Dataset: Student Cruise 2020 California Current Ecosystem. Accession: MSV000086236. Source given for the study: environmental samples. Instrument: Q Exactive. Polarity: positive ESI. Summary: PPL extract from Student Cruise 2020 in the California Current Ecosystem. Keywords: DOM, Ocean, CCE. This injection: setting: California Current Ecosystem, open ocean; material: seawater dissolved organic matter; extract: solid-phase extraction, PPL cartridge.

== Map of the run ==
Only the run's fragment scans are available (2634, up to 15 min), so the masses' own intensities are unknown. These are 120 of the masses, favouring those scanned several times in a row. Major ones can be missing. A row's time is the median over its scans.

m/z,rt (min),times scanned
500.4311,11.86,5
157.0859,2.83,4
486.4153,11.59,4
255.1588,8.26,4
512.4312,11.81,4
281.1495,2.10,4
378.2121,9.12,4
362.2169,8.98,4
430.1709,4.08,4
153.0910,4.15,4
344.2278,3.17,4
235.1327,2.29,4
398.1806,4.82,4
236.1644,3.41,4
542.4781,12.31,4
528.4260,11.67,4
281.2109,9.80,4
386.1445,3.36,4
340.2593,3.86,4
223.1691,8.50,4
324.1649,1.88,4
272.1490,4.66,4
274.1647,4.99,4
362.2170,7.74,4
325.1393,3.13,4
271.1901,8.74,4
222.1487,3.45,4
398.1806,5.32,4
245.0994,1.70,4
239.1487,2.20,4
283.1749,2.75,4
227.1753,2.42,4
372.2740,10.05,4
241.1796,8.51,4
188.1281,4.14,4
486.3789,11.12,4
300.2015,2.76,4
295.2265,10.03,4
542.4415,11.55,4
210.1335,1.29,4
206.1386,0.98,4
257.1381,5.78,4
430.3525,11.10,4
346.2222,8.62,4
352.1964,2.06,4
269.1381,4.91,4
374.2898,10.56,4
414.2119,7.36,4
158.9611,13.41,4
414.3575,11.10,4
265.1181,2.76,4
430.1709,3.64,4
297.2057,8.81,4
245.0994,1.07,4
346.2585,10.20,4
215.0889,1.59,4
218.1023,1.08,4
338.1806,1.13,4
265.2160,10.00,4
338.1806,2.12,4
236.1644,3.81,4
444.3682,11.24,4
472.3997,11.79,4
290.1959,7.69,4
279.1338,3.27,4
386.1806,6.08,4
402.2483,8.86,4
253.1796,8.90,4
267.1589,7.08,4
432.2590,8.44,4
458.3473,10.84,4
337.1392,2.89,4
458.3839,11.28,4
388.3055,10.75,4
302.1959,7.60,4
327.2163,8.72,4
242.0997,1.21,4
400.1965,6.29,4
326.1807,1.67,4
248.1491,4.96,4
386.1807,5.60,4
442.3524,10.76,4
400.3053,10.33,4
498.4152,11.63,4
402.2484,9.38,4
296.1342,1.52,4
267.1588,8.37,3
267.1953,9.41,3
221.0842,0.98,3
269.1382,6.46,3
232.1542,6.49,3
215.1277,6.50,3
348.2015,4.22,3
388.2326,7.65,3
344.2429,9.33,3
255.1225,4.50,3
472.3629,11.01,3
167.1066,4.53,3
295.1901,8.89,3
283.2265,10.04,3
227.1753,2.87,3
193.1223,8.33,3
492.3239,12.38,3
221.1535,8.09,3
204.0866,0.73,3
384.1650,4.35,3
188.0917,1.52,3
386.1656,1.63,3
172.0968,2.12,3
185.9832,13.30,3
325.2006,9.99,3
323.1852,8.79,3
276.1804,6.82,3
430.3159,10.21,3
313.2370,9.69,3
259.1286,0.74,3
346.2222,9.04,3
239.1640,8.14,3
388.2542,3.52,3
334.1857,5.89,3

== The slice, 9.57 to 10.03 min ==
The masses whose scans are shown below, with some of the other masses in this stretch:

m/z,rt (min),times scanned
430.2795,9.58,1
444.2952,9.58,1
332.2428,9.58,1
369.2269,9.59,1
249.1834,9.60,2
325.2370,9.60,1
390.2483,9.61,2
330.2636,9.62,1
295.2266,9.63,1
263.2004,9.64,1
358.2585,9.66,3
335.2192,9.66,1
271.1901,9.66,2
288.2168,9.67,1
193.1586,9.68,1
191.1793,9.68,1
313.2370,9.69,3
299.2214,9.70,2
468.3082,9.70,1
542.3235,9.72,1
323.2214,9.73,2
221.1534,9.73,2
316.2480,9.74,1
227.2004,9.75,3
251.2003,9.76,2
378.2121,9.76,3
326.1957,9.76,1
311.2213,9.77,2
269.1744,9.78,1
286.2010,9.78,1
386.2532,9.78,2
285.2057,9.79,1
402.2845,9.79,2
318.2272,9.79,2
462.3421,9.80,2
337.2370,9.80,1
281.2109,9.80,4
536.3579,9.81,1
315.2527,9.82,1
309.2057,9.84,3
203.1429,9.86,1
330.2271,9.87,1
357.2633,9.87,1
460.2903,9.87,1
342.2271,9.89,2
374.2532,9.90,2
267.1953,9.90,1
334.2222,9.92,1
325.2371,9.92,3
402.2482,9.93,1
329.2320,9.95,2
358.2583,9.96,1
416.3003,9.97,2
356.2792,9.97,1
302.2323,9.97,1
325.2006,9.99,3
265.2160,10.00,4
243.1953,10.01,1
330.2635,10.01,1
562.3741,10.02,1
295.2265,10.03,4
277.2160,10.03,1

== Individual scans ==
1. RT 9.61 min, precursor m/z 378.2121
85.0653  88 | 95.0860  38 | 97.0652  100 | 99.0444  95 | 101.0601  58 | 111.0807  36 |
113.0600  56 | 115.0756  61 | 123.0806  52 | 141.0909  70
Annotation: Best ion formula, uncertain: C17H32NO8+. Confidence 0.63.
Peak assignments:
  85.0653: C5H9O+
  95.0860: C7H11+
  97.0652: C6H9O+
  99.0444: C5H7O2+
  101.0601: C5H9O2+
  111.0807: C7H11O+
  113.0600: C6H9O2+
  115.0756: C6H11O2+
  141.0909: C8H13O2+

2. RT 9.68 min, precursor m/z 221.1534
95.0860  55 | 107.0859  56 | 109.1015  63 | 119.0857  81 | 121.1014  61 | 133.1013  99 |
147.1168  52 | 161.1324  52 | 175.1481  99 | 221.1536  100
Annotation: Level 3: related to the [M+H-2H2O]+ ion of 5-hydroxyculmorin, CC1(C)C(O)CCC2(C)C3C(O)CC2(C)C(O)C31, with +O -CH2 (+1.9793 Da). 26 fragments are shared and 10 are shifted. That gives C14H21O2+. Treat the relationship as a lead only.
Peak assignments:
  95.0860: C7H11+ loss of C7H10O2
  107.0859: C8H11+ loss of C6H10O2
  109.1015: C8H13+ loss of C6H8O2
  119.0857: C9H11+ loss of C5H10O2
  147.1168: C11H15+ loss of C3H6O2
  161.1324: C12H17+ loss of C2H4O2
  175.1481: C13H19+ loss of CH2O2
  221.1536: C14H21O2+ (precursor)

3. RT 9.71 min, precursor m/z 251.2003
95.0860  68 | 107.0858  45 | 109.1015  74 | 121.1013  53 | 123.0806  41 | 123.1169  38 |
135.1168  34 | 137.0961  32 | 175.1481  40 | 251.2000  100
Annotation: Ion formula C16H27O2+; adduct and structure open. Confidence 1.00.
Peak assignments:
  95.0860: C7H11+ loss of C9H16O2
  107.0858: C8H11+ loss of C8H16O2
  109.1015: C8H13+ loss of C8H14O2
  123.1169: C9H15+ loss of C7H12O2
  135.1168: C10H15+ loss of C6H12O2
  175.1481: C13H19+ loss of C3H8O2
  251.2000: C16H27O2+ (precursor)

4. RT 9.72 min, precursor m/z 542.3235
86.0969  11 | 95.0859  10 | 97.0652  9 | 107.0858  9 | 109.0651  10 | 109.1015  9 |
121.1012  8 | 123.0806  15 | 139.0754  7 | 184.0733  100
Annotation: Best ion formula, uncertain: C28H49NO7P+. Confidence 0.82. Class: Glycerophospholipids.
Peak assignments:
  86.0969: C5H12N+
  95.0859: C7H11+
  97.0652: C6H9O+
  107.0858: C8H11+
  109.0651: C7H9O+
  109.1015: C8H13+
  139.0754: C8H11O2+
  184.0733: C5H15NO4P+

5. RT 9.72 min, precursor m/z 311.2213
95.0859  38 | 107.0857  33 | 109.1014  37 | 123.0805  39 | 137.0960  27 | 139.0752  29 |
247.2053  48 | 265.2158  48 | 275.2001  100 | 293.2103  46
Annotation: Ion formula C18H31O4+; adduct and structure open. Confidence 1.00.
Peak assignments:
  95.0859: C7H11+
  107.0857: C8H11+
  109.1014: C8H13+
  139.0752: C8H11O2+ loss of C10H20O2
  247.2053: C17H27O+ loss of CH2O2 + H2O
  265.2158: C17H29O2+ loss of CH2O2
  275.2001: C18H27O2+ loss of 2 H2O

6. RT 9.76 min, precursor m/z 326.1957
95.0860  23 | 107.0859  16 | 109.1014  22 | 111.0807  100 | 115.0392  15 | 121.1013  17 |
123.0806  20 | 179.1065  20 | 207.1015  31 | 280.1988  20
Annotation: C17H28NO5+; most likely C17H24O5 as [M+NH4]+. No structure assigned. Confidence 0.76.
Peak assignments:
  95.0860: C7H11+
  107.0859: C8H11+
  109.1014: C8H13+
  111.0807: C7H11O+
  115.0392: C5H7O3+
  179.1065: C11H15O2+ loss of C6H13NO3
  207.1015: C12H15O3+ loss of C5H13NO2

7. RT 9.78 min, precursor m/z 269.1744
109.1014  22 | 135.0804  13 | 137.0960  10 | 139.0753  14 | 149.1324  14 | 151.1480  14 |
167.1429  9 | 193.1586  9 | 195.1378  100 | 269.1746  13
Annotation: Ion formula C15H25O4+; adduct and structure open. Confidence 1.00.
Peak assignments:
  109.1014: C8H13+ loss of C7H12O4
  135.0804: C9H11O+ loss of C6H14O3
  139.0753: C8H11O2+ loss of C7H14O2
  149.1324: C11H17+ loss of C4H8O4
  151.1480: C11H19+ loss of C4H6O4
  167.1429: C11H19O+ loss of C4H6O3
  193.1586: C13H21O+ loss of C2H4O3
  195.1378: C12H19O2+ loss of C3H6O2
  269.1746: C15H25O4+ (precursor)

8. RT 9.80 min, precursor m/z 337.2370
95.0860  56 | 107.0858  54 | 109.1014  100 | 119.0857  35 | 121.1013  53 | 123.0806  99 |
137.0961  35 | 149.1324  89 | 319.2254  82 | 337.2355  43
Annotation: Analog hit: FA 18:2;O3 | [M+H-2H2O]+ | delta +44.0262 | +C2H4O. 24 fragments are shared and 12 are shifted. Ion formula C20H33O4+. The scaffold is a hypothesis.
Peak assignments:
  95.0860: C7H11+
  107.0858: C8H11+
  109.1014: C8H13+
  119.0857: C9H11+
  149.1324: C11H17+ loss of C9H16O4
  337.2355: C20H33O4+ (precursor)

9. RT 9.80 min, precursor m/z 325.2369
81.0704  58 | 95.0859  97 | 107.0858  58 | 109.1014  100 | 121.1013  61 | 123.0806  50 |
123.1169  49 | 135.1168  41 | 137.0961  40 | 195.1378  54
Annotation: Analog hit: FA 18:2;O3 | [M+H-H2O]+ | delta +14.0157 | +CH2. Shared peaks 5, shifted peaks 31. Ion formula C19H33O4+. The scaffold is a hypothesis.
Peak assignments:
  81.0704: C6H9+
  95.0859: C7H11+
  107.0858: C8H11+
  109.1014: C8H13+
  123.1169: C9H15+
  135.1168: C10H15+ loss of C9H18O4
  195.1378: C12H19O2+ loss of C7H14O2

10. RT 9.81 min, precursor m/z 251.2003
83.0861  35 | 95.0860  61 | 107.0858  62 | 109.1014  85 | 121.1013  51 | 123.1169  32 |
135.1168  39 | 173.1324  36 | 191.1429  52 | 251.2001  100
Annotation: Ion formula C16H27O2+; adduct and structure open. Confidence 1.00.
Peak assignments:
  83.0861: C6H11+ loss of C10H16O2
  95.0860: C7H11+ loss of C9H16O2
  107.0858: C8H11+ loss of C8H16O2
  109.1014: C8H13+ loss of C8H14O2
  123.1169: C9H15+ loss of C7H12O2
  135.1168: C10H15+ loss of C6H12O2
  173.1324: C13H17+
  191.1429: C13H19O+ loss of C3H8O
  251.2001: C16H27O2+ (precursor)

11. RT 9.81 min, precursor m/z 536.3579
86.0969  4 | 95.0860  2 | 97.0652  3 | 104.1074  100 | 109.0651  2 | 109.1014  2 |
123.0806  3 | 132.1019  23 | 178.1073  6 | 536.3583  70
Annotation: Best ion formula, uncertain: C30H50NO7+. This scan alone may not settle the call. Confidence 0.79.
Peak assignments:
  86.0969: C5H12N+
  104.1074: C5H14NO+
  132.1019: C6H14NO2+
  178.1073: C7H16NO4+
  536.3583: C30H50NO7+ (precursor)

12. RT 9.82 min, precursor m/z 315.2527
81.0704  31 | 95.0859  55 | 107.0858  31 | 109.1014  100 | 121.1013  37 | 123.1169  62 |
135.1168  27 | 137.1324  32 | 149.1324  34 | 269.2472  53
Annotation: Ion formula C18H35O4+; adduct and structure open. Confidence 1.00.
Peak assignments:
  81.0704: C6H9+
  95.0859: C7H11+
  107.0858: C8H11+
  109.1014: C8H13+
  123.1169: C9H15+ loss of C9H20O4
  135.1168: C10H15+
  137.1324: C10H17+ loss of C8H18O4
  149.1324: C11H17+
  269.2472: C17H33O2+ loss of CH2O2

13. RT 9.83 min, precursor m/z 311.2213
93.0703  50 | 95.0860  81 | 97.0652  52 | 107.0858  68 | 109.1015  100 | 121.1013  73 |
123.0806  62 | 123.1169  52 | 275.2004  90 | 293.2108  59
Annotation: Ion formula C18H31O4+; adduct and structure open. Confidence 1.00.
Peak assignments:
  93.0703: C7H9+
  95.0860: C7H11+
  97.0652: C6H9O+
  107.0858: C8H11+
  109.1015: C8H13+
  123.1169: C9H15+ loss of C9H16O4
  275.2004: C18H27O2+ loss of 2 H2O
  293.2108: C18H29O3+ loss of H2O

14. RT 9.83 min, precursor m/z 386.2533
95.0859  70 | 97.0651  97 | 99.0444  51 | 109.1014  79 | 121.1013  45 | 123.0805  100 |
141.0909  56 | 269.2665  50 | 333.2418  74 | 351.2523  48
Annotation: C20H36NO6+; most likely C20H32O6 as [M+NH4]+. No structure assigned. Confidence 0.94.
Peak assignments:
  95.0859: C7H11+
  97.0651: C6H9O+
  99.0444: C5H7O2+
  109.1014: C8H13+
  141.0909: C8H13O2+

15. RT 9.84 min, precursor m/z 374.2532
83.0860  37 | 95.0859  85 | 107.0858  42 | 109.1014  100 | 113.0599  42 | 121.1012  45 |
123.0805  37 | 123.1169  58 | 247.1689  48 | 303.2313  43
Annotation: C19H36NO6+; most likely C19H32O6 as [M+NH4]+. No structure assigned. Confidence 0.95.
Peak assignments:
  83.0860: C6H11+
  95.0859: C7H11+
  107.0858: C8H11+
  109.1014: C8H13+
  113.0599: C6H9O2+
  123.1169: C9H15+
  247.1689: C16H23O2+

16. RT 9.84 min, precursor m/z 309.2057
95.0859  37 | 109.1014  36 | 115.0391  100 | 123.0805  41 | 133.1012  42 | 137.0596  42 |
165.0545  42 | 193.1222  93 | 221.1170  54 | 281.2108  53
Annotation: Ion formula C18H29O4+; adduct and structure open. Confidence 1.00.
Peak assignments:
  95.0859: C7H11+
  109.1014: C8H13+
  115.0391: C5H7O3+ loss of C13H22O
  137.0596: C8H9O2+ loss of C10H20O2
  165.0545: C9H9O3+ loss of C9H20O
  193.1222: C12H17O2+ loss of C6H12O2
  221.1170: C13H17O3+ loss of C5H12O
  281.2108: C17H29O3+ loss of CO

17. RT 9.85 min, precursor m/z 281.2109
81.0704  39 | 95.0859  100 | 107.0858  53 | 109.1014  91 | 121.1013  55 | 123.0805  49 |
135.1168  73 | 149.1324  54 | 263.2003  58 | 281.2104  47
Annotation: Ion formula C17H29O3+; adduct and structure open. Confidence 1.00.
Peak assignments:
  81.0704: C6H9+
  95.0859: C7H11+ loss of C10H18O3
  107.0858: C8H11+ loss of C9H18O3
  109.1014: C8H13+ loss of C9H16O3
  135.1168: C10H15+ loss of C7H14O3
  149.1324: C11H17+ loss of C6H12O3
  263.2003: C17H27O2+ loss of H2O
  281.2104: C17H29O3+ (precursor)

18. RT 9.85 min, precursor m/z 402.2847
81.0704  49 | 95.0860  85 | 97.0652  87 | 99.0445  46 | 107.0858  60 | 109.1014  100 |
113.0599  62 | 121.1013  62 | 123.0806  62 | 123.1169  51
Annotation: C21H40NO6+; most likely C21H36O6 as [M+NH4]+. No structure assigned. Confidence 0.98.
Peak assignments:
  81.0704: C6H9+
  95.0860: C7H11+
  97.0652: C6H9O+
  99.0445: C5H7O2+
  107.0858: C8H11+
  109.1014: C8H13+
  113.0599: C6H9O2+
  123.1169: C9H15+

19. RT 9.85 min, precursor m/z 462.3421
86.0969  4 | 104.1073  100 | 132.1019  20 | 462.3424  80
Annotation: Ion formula C24H48NO7+; adduct and structure open. Confidence 0.90.
Peak assignments:
  104.1073: C5H14NO+
  132.1019: C6H14NO2+
  462.3424: C24H48NO7+ (precursor)

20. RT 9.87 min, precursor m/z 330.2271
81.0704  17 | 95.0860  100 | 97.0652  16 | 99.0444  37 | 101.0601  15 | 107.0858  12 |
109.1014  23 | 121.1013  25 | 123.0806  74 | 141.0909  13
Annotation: C17H32NO5+; most likely C17H28O5 as [M+NH4]+. No structure assigned. Confidence 0.91.
Peak assignments:
  81.0704: C6H9+
  95.0860: C7H11+
  97.0652: C6H9O+
  99.0444: C5H7O2+
  101.0601: C5H9O2+
  107.0858: C8H11+
  109.1014: C8H13+
  141.0909: C8H13O2+ loss of C9H19NO3

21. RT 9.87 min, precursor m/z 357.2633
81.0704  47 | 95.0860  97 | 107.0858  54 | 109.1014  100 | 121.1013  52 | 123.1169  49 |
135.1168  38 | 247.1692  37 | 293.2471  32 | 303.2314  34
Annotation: C20H37O5+; most likely C20H36O5 as [M+H]+. No structure assigned. Confidence 0.95.
Peak assignments:
  81.0704: C6H9+
  95.0860: C7H11+
  107.0858: C8H11+
  109.1014: C8H13+
  123.1169: C9H15+
  135.1168: C10H15+
  293.2471: C19H33O2+ loss of CH2O2 + H2O
  303.2314: C20H31O2+ loss of 3 H2O

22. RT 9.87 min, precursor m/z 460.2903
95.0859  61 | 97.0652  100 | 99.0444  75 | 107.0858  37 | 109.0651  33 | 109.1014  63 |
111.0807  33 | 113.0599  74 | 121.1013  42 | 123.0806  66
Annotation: C23H42NO8+; most likely C23H38O8 as [M+NH4]+. No structure assigned. Confidence 0.78.
Peak assignments:
  95.0859: C7H11+
  97.0652: C6H9O+
  99.0444: C5H7O2+
  107.0858: C8H11+
  109.0651: C7H9O+
  109.1014: C8H13+
  111.0807: C7H11O+
  113.0599: C6H9O2+

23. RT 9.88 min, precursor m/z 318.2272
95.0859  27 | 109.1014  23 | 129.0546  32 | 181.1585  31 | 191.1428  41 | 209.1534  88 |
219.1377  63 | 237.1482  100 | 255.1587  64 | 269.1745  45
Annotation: Ion formula C16H32NO5+; adduct and structure open. Confidence 1.00.
Peak assignments:
  95.0859: C7H11+
  109.1014: C8H13+
  129.0546: C6H9O3+ loss of C10H23NO2
  181.1585: C12H21O+ loss of C4H11NO4
  191.1428: C13H19O+
  209.1534: C13H21O2+
  219.1377: C14H19O2+
  237.1482: C14H21O3+
  255.1587: C14H23O4+
  269.1745: C15H25O4+

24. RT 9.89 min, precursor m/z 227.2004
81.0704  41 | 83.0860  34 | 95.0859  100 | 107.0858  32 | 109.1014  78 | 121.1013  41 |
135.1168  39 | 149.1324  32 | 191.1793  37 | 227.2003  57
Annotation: C14H27O2+; most likely C14H26O2 as [M+H]+. No structure assigned. Confidence 0.88.
Peak assignments:
  81.0704: C6H9+ loss of C8H18O2
  83.0860: C6H11+ loss of C8H16O2
  95.0859: C7H11+ loss of C7H16O2
  107.0858: C8H11+
  109.1014: C8H13+ loss of C6H14O2
  149.1324: C11H17+
  191.1793: C14H23+ loss of 2 H2O
  227.2003: C14H27O2+ (precursor)
Possible structures for C14H26O2 [M+H]+ (probability):
  14-hydroxytetradec-9-en-2-one, CC(=O)CCCCCCC=CCCCCO (26%)
  none of these (74%)

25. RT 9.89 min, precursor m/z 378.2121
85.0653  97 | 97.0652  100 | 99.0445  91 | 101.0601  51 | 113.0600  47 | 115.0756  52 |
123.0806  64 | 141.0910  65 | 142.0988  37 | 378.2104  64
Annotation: Best ion formula, uncertain: C17H32NO8+. Confidence 0.59.
Peak assignments:
  85.0653: C5H9O+
  97.0652: C6H9O+
  99.0445: C5H7O2+
  101.0601: C5H9O2+
  113.0600: C6H9O2+
  115.0756: C6H11O2+
  141.0910: C8H13O2+
  378.2104: C17H32NO8+ (precursor)

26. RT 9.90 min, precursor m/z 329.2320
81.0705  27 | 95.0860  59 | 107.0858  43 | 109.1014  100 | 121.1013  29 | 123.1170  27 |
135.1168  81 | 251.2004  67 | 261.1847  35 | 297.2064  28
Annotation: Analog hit: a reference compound | O=C(O)CCCCCCCCCCC(=O)CCCCC(=O)O | [M+H]+ | delta +14.0157 | +CH2. 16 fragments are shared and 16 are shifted. Ion C18H33O5+, neutral C18H32O5. The formula is firmer than the structure.
Peak assignments:
  81.0705: C6H9+
  95.0860: C7H11+
  107.0858: C8H11+
  109.1014: C8H13+
  123.1170: C9H15+
  135.1168: C10H15+ loss of C8H18O5
  251.2004: C16H27O2+ loss of C2H6O3
  261.1847: C17H25O2+
  297.2064: C17H29O4+ loss of CH4O

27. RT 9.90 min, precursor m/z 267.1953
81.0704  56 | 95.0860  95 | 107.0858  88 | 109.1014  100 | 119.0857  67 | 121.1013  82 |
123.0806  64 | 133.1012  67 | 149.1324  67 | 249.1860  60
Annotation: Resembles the [M+H-H2O]+ spectrum of 5-hydroxyculmorin (CC1(C)C(O)CCC2(C)C3C(O)CC2(C)C(O)C31, m/z 237.1849); the precursor differs by +CH2O. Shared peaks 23, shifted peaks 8. That gives C16H27O3+. The scaffold is a hypothesis.
Peak assignments:
  81.0704: C6H9+ loss of C10H18O3
  95.0860: C7H11+ loss of C9H16O3
  107.0858: C8H11+ loss of C8H16O3
  109.1014: C8H13+ loss of C8H14O3
  119.0857: C9H11+ loss of C7H16O3
  149.1324: C11H17+ loss of C5H10O3
  249.1860: C16H25O2+ loss of H2O

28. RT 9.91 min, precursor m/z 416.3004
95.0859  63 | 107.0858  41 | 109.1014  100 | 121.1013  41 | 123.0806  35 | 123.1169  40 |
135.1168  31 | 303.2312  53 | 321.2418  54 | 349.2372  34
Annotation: C22H42NO6+; most likely C22H38O6 as [M+NH4]+. No structure assigned. Confidence 0.95.
Peak assignments:
  95.0859: C7H11+
  107.0858: C8H11+
  109.1014: C8H13+
  123.1169: C9H15+
  135.1168: C10H15+
  303.2312: C20H31O2+
  321.2418: C20H33O3+
  349.2372: C21H33O4+

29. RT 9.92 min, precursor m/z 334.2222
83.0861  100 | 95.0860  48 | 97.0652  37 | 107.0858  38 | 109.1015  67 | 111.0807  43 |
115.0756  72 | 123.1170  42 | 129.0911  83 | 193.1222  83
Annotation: C16H32NO6+; most likely C16H28O6 as [M+NH4]+. No structure assigned. Confidence 0.73.
Peak assignments:
  83.0861: C6H11+
  95.0860: C7H11+
  97.0652: C6H9O+
  107.0858: C8H11+
  109.1015: C8H13+
  111.0807: C7H11O+
  115.0756: C6H11O2+
  123.1170: C9H15+
  129.0911: C7H13O2+

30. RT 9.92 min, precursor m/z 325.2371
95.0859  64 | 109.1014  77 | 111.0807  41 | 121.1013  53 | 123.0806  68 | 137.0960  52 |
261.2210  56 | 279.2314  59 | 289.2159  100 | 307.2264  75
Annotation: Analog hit: FA 18:2;O3 | [M+H-H2O]+ | delta +14.0157 | +CH2. 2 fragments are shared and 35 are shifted. That gives C19H33O4+. Treat the relationship as a lead only.
Peak assignments:
  95.0859: C7H11+
  109.1014: C8H13+
  111.0807: C7H11O+
  289.2159: C19H29O2+ loss of 2 H2O
  307.2264: C19H31O3+ loss of H2O

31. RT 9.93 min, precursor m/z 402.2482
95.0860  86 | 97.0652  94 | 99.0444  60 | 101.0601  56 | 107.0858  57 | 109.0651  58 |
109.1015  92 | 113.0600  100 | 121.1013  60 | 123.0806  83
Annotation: Best ion formula, uncertain: C20H36NO7+. Confidence 0.76.
Peak assignments:
  95.0860: C7H11+
  97.0652: C6H9O+
  99.0444: C5H7O2+
  101.0601: C5H9O2+
  107.0858: C8H11+
  109.0651: C7H9O+
  109.1015: C8H13+
  113.0600: C6H9O2+

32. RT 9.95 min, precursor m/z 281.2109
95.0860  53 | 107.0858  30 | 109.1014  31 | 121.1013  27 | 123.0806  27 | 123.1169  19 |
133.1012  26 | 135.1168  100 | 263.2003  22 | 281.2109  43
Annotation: Ion formula C17H29O3+; adduct and structure open. Confidence 1.00.
Peak assignments:
  95.0860: C7H11+ loss of C10H18O3
  107.0858: C8H11+ loss of C9H18O3
  109.1014: C8H13+ loss of C9H16O3
  123.1169: C9H15+ loss of C8H14O3
  135.1168: C10H15+ loss of C7H14O3
  263.2003: C17H27O2+ loss of H2O
  281.2109: C17H29O3+ (precursor)

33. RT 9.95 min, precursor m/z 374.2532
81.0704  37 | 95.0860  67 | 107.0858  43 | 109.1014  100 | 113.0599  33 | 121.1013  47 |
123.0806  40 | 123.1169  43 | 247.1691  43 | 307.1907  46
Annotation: C19H36NO6+; most likely C19H32O6 as [M+NH4]+. No structure assigned. Confidence 0.95.
Peak assignments:
  81.0704: C6H9+
  95.0860: C7H11+
  107.0858: C8H11+
  109.1014: C8H13+
  113.0599: C6H9O2+
  123.1169: C9H15+
  247.1691: C16H23O2+
  307.1907: C18H27O4+

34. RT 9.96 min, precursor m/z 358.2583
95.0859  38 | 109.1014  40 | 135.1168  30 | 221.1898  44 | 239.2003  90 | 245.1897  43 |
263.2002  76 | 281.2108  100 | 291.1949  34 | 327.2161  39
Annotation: Ion formula C19H36NO5+; adduct and structure open. Confidence 1.00.
Peak assignments:
  95.0859: C7H11+
  109.1014: C8H13+
  135.1168: C10H15+
  221.1898: C15H25O+ loss of C4H11NO4
  239.2003: C15H27O2+ loss of C4H9NO3
  245.1897: C17H25O+
  263.2002: C17H27O2+
  281.2108: C17H29O3+ loss of C2H7NO2
  291.1949: C18H27O3+
  327.2161: C18H31O5+ loss of CH5N

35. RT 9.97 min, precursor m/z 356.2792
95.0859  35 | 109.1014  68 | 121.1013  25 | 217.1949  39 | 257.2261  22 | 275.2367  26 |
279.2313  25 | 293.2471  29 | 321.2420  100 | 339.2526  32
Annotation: C20H38NO4+; most likely C20H34O4 as [M+NH4]+. No structure assigned. Confidence 0.97.
Peak assignments:
  95.0859: C7H11+
  109.1014: C8H13+
  257.2261: C19H29+
  275.2367: C19H31O+
  279.2313: C18H31O2+ loss of C2H7NO2
  293.2471: C19H33O2+ loss of CH5NO2
  321.2420: C20H33O3+ loss of H2O + NH3
  339.2526: C20H35O4+ loss of NH3

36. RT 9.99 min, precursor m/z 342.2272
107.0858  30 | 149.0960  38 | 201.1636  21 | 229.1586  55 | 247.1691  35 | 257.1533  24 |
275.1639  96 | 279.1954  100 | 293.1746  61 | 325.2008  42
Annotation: Ion formula C18H32NO5+; adduct and structure open. Confidence 1.00.
Peak assignments:
  107.0858: C8H11+
  149.0960: C10H13O+ loss of C8H19NO4
  201.1636: C15H21+
  229.1586: C16H21O+
  247.1691: C16H23O2+
  257.1533: C17H21O2+
  275.1639: C17H23O3+
  279.1954: C17H27O3+ loss of CH5NO2
  293.1746: C17H25O4+
  325.2008: C18H29O5+ loss of NH3

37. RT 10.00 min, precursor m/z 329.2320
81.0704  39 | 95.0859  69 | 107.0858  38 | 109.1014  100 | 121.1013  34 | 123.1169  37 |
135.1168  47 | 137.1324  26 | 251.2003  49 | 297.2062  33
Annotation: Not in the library, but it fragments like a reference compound (O=C(O)CCCCCCCCCCC(=O)CCCCC(=O)O) offset by +14.0157 = +CH2. 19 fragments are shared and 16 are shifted. That gives C18H32O5 ([M+H]+). Likely change: one more CH2 (methylated form or homolog). Treat the relationship as a lead only.
Peak assignments:
  81.0704: C6H9+
  95.0859: C7H11+
  107.0858: C8H11+
  109.1014: C8H13+
  123.1169: C9H15+
  135.1168: C10H15+ loss of C8H18O5
  137.1324: C10H17+ loss of C8H16O5
  251.2003: C16H27O2+ loss of C2H6O3
  297.2062: C17H29O4+ loss of CH4O

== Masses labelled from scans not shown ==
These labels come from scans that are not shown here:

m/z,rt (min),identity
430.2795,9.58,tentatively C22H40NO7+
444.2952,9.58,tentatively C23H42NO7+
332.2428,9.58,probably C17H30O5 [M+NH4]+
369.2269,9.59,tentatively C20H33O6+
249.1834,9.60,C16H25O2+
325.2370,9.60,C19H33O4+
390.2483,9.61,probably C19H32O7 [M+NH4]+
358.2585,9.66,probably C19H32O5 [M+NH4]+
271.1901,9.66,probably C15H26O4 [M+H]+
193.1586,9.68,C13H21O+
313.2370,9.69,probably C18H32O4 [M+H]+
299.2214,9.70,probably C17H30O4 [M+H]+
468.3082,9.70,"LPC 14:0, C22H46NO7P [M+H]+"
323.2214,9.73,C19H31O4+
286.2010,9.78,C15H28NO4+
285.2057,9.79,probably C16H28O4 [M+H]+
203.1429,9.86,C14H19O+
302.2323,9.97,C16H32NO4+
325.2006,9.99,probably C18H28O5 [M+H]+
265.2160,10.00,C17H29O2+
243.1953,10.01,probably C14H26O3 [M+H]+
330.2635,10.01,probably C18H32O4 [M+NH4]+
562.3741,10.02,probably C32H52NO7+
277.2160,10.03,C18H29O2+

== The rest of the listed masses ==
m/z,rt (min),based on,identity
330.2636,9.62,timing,probably [M+NH4]+ of the molecule that gives 313.2370 (C18H32O4)
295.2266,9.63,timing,probably [M+H-H2O]+ of the molecule that gives 313.2370 (C18H32O4)
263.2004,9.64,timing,probably [M+H-2H2O]+ of the molecule that gives 299.2214 (C17H30O4)
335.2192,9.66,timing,probably [M+Na]+ of the molecule that gives 313.2370 (C18H32O4)
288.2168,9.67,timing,probably [M+NH4]+ of the molecule that gives 271.1901 (C15H26O4)
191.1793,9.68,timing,probably [M+H-2H2O]+ of the molecule that gives 227.2004 (C14H26O2)
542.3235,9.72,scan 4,tentatively C28H49NO7P+
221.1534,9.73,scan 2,C14H21O2+
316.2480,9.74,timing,probably [M+NH4]+ of the molecule that gives 299.2214 (C17H30O4)
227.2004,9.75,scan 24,probably C14H26O2 [M+H]+
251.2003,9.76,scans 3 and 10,C16H27O2+
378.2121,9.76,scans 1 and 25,tentatively C17H32NO8+
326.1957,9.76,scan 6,probably C17H24O5 [M+NH4]+
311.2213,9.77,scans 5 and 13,C18H31O4+
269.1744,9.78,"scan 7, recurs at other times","C15H25O4+ (perhaps background, or a peak's tail)"
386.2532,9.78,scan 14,probably C20H32O6 [M+NH4]+
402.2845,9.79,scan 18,probably C21H36O6 [M+NH4]+
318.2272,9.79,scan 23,C16H32NO5+
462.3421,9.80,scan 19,C24H48NO7+
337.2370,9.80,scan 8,C20H33O4+
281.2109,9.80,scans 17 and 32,C17H29O3+
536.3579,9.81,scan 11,tentatively C30H50NO7+
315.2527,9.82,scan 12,C18H35O4+
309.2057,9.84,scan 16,C18H29O4+
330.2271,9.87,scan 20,probably C17H28O5 [M+NH4]+
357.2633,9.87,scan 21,probably C20H36O5 [M+H]+
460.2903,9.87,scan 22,probably C23H38O8 [M+NH4]+
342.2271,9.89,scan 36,C18H32NO5+
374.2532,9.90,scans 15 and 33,probably C19H32O6 [M+NH4]+
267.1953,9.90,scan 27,C16H27O3+
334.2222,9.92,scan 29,probably C16H28O6 [M+NH4]+
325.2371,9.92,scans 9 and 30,C19H33O4+
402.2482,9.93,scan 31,tentatively C20H36NO7+
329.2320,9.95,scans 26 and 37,probably C18H32O5 [M+H]+
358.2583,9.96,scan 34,C19H36NO5+
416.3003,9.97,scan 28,probably C22H38O6 [M+NH4]+
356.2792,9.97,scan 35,probably C20H34O4 [M+NH4]+
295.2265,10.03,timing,probably [M+H-H2O]+ of the molecule that gives 330.2635 (C18H32O4)

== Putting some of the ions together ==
- At 9.66 min, 2 masses probably come from one molecule, C15H26O4: 271.1901 [M+H]+ and 288.2168 [M+NH4]+.
- At 9.69 min, 4 masses probably come from one molecule, C18H32O4: 313.2370 [M+H]+, 335.2192 [M+Na]+, 330.2636 [M+NH4]+ and 295.2266 [M+H-H2O]+.
- At 9.70 min, 3 masses probably come from one molecule, C17H30O4: 299.2214 [M+H]+, 316.2480 [M+NH4]+ and 263.2004 [M+H-2H2O]+.
- At 9.75 min, 2 masses probably come from one molecule, C14H26O2: 227.2004 [M+H]+ and 191.1793 [M+H-2H2O]+.
- At 10.01 min, 2 masses probably come from one molecule, C18H32O4: 330.2635 [M+NH4]+ and 295.2265 [M+H-H2O]+.